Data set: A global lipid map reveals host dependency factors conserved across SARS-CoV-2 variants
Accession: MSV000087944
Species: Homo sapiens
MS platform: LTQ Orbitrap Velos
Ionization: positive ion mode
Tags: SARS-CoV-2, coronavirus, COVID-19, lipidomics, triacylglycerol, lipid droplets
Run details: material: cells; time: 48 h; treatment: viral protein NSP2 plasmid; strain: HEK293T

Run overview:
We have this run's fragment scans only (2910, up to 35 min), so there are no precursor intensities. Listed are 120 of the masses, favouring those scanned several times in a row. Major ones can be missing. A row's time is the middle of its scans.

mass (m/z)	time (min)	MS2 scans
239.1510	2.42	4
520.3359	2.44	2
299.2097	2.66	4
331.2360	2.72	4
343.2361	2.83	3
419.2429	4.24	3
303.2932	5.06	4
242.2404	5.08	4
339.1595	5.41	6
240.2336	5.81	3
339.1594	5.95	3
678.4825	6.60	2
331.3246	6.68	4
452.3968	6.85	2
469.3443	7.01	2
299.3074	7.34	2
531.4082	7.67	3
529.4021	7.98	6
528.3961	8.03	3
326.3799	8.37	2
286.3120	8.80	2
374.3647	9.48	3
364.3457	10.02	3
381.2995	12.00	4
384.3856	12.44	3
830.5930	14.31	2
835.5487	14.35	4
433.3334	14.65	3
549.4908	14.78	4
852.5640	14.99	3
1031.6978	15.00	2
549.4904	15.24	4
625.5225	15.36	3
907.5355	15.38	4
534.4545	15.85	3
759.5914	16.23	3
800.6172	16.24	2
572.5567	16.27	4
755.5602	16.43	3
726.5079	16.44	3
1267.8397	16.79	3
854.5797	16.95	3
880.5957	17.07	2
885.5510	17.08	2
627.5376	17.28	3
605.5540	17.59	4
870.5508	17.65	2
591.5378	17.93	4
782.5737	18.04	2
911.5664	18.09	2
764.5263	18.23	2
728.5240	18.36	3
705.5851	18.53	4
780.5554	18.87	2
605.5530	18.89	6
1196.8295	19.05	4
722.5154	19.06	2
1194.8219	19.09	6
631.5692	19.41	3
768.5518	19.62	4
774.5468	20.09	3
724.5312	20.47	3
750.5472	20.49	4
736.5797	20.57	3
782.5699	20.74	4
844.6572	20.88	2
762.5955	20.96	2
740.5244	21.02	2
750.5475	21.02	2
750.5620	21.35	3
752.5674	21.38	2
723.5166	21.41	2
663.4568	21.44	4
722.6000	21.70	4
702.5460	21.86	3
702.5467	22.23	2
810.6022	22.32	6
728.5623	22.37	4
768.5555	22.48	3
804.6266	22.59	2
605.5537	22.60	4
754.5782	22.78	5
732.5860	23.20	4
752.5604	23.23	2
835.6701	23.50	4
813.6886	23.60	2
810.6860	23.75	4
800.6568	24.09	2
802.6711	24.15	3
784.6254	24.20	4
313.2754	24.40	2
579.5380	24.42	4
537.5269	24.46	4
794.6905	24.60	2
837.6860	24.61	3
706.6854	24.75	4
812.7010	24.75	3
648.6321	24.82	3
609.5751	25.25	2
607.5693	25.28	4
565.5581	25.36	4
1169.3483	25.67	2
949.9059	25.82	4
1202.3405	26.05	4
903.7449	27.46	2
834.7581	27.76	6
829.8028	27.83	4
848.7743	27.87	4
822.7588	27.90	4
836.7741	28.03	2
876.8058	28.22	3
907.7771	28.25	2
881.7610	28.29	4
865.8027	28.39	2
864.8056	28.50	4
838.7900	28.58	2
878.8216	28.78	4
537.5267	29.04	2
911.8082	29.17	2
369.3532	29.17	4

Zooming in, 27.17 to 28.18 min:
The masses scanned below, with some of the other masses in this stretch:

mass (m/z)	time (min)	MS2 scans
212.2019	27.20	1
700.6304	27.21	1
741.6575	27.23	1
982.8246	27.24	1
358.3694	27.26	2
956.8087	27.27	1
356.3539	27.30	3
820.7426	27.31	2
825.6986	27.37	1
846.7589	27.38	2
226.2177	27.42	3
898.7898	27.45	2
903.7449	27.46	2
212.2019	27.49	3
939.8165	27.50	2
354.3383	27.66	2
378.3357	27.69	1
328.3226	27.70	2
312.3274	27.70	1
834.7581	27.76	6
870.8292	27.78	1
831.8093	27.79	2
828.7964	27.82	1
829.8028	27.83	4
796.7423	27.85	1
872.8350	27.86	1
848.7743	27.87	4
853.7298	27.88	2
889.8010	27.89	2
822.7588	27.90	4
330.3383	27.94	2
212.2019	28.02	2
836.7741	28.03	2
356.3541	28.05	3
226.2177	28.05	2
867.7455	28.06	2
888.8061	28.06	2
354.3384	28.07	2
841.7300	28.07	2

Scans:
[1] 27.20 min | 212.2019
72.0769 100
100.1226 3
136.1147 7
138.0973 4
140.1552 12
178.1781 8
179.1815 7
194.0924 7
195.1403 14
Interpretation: Best ion formula, uncertain: C13H26NO+. Much of the strong signal is not assigned to this ion.

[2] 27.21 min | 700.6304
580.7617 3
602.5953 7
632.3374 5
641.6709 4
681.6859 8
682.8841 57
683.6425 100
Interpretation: Best ion formula, uncertain: C42H86NO4S+. A better scan would help confirm this. Much of the strong signal is not assigned to this ion.

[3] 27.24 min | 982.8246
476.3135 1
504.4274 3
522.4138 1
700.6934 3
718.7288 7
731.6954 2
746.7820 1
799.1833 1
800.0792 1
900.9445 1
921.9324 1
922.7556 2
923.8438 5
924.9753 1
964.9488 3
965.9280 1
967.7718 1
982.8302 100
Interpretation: Ion formula C58H113NO8P+; adduct and structure open. Another ion of the same compound would help confirm this.

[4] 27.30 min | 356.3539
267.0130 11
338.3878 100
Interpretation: Best ion formula, uncertain: C22H46NO2+. Much of the strong signal is not assigned to this ion.

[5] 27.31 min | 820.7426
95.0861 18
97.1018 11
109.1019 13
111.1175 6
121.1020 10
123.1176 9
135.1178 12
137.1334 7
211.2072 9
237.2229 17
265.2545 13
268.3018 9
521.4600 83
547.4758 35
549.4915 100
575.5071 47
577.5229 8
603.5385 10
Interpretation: [M+NH4]+ of TG 48:2, C51H94O6 (rule-based lipid annotation). Only the total of carbons and double bonds is known.
Peak formulas, by exact mass: 95.0861 C7H11+; 97.1018 C7H13+; 109.1019 C8H13+; 111.1175 C8H15+; 121.1020 C9H13+; 123.1176 C9H15+; 135.1178 C10H15+; 137.1334 C10H17+; 211.2072 C14H27O+; 237.2229 C16H29O+; 265.2545 C18H33O+; 268.3018 C18H38N+; 521.4600 C33H61O4+; 547.4758 C35H63O4+; 549.4915 C35H65O4+; 575.5071 C37H67O4+; 577.5229 C37H69O4+; 603.5385 C39H71O4+

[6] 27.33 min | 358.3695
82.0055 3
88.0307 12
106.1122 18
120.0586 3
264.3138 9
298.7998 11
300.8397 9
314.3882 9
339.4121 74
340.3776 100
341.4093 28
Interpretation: Best ion formula, uncertain: C22H48NO2+.

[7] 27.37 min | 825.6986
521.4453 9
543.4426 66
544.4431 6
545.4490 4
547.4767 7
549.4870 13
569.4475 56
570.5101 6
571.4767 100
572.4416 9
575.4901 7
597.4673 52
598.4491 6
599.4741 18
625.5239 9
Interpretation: Elutes with scan 5, and together they fit one molecule, C51H94O6, as [M+NH4]+ there and [M+Na]+ here. That would make the ion C51H94NaO6+.
Peak formulas, by exact mass: 547.4767 C35H63O4+; 549.4870 C33H66NaO4+; 571.4767 C37H63O4+

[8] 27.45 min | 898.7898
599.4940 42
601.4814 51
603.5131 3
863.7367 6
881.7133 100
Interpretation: Best ion formula, uncertain: C57H104NO6+. A better scan would help confirm this. Much of the strong signal is not assigned to this ion.

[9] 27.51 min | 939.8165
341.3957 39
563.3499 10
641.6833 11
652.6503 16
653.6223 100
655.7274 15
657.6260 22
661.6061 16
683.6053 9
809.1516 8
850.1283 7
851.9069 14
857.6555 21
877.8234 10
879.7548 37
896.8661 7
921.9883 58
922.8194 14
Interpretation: Best ion formula, uncertain: C59H107N2O6+. Another ion of the same compound would help confirm this.

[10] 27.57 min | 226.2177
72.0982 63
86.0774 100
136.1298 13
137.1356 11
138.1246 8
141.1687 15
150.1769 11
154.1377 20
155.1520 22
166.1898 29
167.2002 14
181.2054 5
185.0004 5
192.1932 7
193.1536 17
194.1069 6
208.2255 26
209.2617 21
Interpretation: Best ion formula, uncertain: C14H28NO+. A better scan would help confirm this. Much of the strong signal is not assigned to this ion.

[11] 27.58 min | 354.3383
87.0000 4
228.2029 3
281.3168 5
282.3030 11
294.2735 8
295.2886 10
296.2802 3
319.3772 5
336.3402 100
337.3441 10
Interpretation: Best ion formula, uncertain: C22H44NO2+. A better scan would help confirm this. Much of the strong signal is not assigned to this ion.

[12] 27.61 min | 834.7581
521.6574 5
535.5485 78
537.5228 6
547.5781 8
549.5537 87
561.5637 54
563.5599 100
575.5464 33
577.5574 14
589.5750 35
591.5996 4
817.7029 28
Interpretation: Best ion formula, uncertain: C52H100NO6+. A better scan would help confirm this.

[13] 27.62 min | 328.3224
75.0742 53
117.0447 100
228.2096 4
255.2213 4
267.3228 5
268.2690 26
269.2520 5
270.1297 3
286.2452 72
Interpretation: Best ion formula, uncertain: C20H42NO2+. Much of the strong signal is not assigned to this ion.

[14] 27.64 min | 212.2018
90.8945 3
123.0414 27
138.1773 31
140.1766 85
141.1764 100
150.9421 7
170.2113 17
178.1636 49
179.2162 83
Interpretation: Best ion formula, uncertain: C13H26NO+. Much of the strong signal is not assigned to this ion.

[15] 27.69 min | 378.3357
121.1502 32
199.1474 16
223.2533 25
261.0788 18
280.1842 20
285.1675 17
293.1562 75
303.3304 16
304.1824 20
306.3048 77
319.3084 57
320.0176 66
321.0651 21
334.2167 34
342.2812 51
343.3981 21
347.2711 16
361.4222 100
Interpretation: Best ion formula, uncertain: C22H45NNaO2+. Another ion of the same compound would help confirm this. Much of the strong signal is not assigned to this ion.

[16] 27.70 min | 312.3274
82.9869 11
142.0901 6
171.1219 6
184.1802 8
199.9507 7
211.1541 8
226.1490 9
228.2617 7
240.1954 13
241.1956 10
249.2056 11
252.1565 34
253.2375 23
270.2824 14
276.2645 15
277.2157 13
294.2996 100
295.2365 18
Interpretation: Best ion formula, uncertain: C20H42NO+. Another ion of the same compound would help confirm this. Much of the strong signal is not assigned to this ion.

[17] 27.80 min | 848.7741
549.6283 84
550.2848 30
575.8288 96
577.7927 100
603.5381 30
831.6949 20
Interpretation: Ion formula C53H102NO6+; adduct and structure open. A better scan would help confirm this. Much of the strong signal is not assigned to this ion.

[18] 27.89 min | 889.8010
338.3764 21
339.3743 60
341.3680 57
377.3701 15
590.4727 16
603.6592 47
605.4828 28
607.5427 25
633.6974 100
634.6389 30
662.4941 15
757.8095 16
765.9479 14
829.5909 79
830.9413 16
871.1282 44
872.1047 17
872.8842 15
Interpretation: Best ion formula, uncertain: C55H105N2O6+. Another ion of the same compound would help confirm this.

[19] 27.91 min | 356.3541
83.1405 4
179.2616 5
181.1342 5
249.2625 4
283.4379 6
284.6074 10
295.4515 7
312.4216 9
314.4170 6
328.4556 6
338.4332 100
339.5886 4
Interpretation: Ion formula C22H46NO2+; adduct and structure open.

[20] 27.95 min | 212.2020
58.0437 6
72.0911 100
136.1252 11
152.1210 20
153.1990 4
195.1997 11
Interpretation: Ion formula C13H26NO+; adduct and structure open. A better scan would help confirm this. Much of the strong signal is not assigned to this ion.

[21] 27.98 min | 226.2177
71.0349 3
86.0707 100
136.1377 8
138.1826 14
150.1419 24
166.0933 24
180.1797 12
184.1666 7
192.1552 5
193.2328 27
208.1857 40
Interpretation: Best ion formula, uncertain: C14H28NO+. A better scan would help confirm this. Much of the strong signal is not assigned to this ion.

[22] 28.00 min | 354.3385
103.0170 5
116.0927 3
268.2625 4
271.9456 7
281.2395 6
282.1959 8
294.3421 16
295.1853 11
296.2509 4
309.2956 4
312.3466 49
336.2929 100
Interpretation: Best ion formula, uncertain: C22H44NO2+. A better scan would help confirm this. Much of the strong signal is not assigned to this ion.

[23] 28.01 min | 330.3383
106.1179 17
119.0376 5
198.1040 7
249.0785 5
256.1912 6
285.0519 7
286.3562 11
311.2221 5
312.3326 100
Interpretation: Best ion formula, uncertain: C20H44NO2+.

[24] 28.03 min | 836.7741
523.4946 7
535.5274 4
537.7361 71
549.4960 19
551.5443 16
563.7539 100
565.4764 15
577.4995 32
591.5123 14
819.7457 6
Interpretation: Best ion formula, uncertain: C52H102NO6+.

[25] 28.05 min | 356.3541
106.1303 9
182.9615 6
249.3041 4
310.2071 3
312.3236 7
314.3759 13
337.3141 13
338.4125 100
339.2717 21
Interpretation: Ion formula C22H46NO2+; adduct and structure open. Much of the strong signal is not assigned to this ion.

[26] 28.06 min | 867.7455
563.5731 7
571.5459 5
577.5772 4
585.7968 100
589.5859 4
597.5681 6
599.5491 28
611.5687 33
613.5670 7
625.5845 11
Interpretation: Ion formula C54H100NaO6+; adduct and structure open. A better scan would help confirm this. Much of the strong signal is not assigned to this ion.

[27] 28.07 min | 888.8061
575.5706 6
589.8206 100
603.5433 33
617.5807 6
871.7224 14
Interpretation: Ion formula C56H106NO6+; adduct and structure open. A better scan would help confirm this. Much of the strong signal is not assigned to this ion.

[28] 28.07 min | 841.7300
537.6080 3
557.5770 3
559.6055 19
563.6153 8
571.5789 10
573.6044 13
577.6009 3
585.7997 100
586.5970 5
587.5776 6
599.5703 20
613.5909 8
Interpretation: Ion formula C52H98NaO6+; adduct and structure open. A better scan would help confirm this. Much of the strong signal is not assigned to this ion.

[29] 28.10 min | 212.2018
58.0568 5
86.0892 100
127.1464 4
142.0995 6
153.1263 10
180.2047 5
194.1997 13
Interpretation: Best ion formula, uncertain: C13H26NO+. Much of the strong signal is not assigned to this ion.

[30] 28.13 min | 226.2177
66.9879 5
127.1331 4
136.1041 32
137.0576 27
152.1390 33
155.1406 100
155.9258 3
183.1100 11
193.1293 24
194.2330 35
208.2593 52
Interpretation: Ion formula C14H28NO+; adduct and structure open. A better scan would help confirm this. Much of the strong signal is not assigned to this ion.

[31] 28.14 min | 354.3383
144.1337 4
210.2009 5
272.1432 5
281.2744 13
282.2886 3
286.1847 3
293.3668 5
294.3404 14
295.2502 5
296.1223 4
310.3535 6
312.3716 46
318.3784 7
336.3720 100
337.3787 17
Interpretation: Best ion formula, uncertain: C22H44NO2+. A better scan would help confirm this. Much of the strong signal is not assigned to this ion.

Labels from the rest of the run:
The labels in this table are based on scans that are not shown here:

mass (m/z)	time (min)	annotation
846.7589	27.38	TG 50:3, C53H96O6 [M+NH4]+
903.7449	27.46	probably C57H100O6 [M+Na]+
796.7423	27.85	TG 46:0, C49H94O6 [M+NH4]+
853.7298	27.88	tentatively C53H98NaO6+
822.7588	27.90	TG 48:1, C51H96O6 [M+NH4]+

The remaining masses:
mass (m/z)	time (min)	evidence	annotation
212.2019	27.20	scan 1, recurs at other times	tentatively C13H26NO+ (the spectrum may be mixed) (perhaps background, or a peak's tail)
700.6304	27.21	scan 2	tentatively C42H86NO4S+ (the spectrum may be mixed)
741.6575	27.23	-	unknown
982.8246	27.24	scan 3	probably C58H113NO8P+
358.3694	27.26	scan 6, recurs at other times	tentatively C22H48NO2+ (perhaps background, or a peak's tail)
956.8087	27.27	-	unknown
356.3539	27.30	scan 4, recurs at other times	tentatively C22H46NO2+ (the spectrum may be mixed) (perhaps background, or a peak's tail)
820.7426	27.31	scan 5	TG 48:2, C51H94O6 [M+NH4]+
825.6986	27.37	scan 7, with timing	probably [M+Na]+ of the molecule that gives 820.7426 (TG 48:2)
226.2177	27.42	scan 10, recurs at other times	tentatively C14H28NO+ (the spectrum may be mixed) (perhaps background, or a peak's tail)
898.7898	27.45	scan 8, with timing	probably [M+NH4]+ of the molecule that gives 903.7449 (C57H100O6)
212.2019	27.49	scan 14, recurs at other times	tentatively C13H26NO+ (the spectrum may be mixed) (perhaps background, or a peak's tail)
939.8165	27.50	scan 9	tentatively C59H107N2O6+
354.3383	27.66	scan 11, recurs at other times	tentatively C22H44NO2+ (the spectrum may be mixed) (perhaps background, or a peak's tail)
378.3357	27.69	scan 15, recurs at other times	tentatively C22H45NNaO2+ (the spectrum may be mixed) (perhaps background, or a peak's tail)
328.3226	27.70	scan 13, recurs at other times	tentatively C20H42NO2+ (the spectrum may be mixed) (perhaps background, or a peak's tail)
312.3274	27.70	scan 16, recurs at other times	tentatively C20H42NO+ (the spectrum may be mixed) (perhaps background, or a peak's tail)
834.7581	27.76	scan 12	tentatively C52H100NO6+
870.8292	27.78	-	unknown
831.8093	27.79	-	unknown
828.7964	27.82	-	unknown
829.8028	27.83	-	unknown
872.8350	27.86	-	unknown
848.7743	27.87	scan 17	probably C53H102NO6+ (the spectrum may be mixed)
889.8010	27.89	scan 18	tentatively C55H105N2O6+
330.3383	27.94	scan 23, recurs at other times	tentatively C20H44NO2+ (perhaps background, or a peak's tail)
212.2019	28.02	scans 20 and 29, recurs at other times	probably C13H26NO+ (the spectrum may be mixed) (perhaps background, or a peak's tail)
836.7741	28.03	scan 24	tentatively C52H102NO6+
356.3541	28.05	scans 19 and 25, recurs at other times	probably C22H46NO2+ (perhaps background, or a peak's tail)
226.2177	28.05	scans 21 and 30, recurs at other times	tentatively C14H28NO+ (the spectrum may be mixed) (perhaps background, or a peak's tail)
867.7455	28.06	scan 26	probably C54H100NaO6+ (the spectrum may be mixed)
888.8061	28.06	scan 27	probably C56H106NO6+ (the spectrum may be mixed)
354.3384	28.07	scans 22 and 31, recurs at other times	tentatively C22H44NO2+ (the spectrum may be mixed) (perhaps background, or a peak's tail)
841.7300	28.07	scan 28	probably C52H98NaO6+ (the spectrum may be mixed)

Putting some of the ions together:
- At 27.31 min, 2 masses probably come from one molecule, TG 48:2 (C51H94O6): 820.7426 [M+NH4]+ and 825.6986 [M+Na]+.
- At 27.46 min, 2 masses probably come from one molecule, C57H100O6: 903.7449 [M+Na]+ and 898.7898 [M+NH4]+.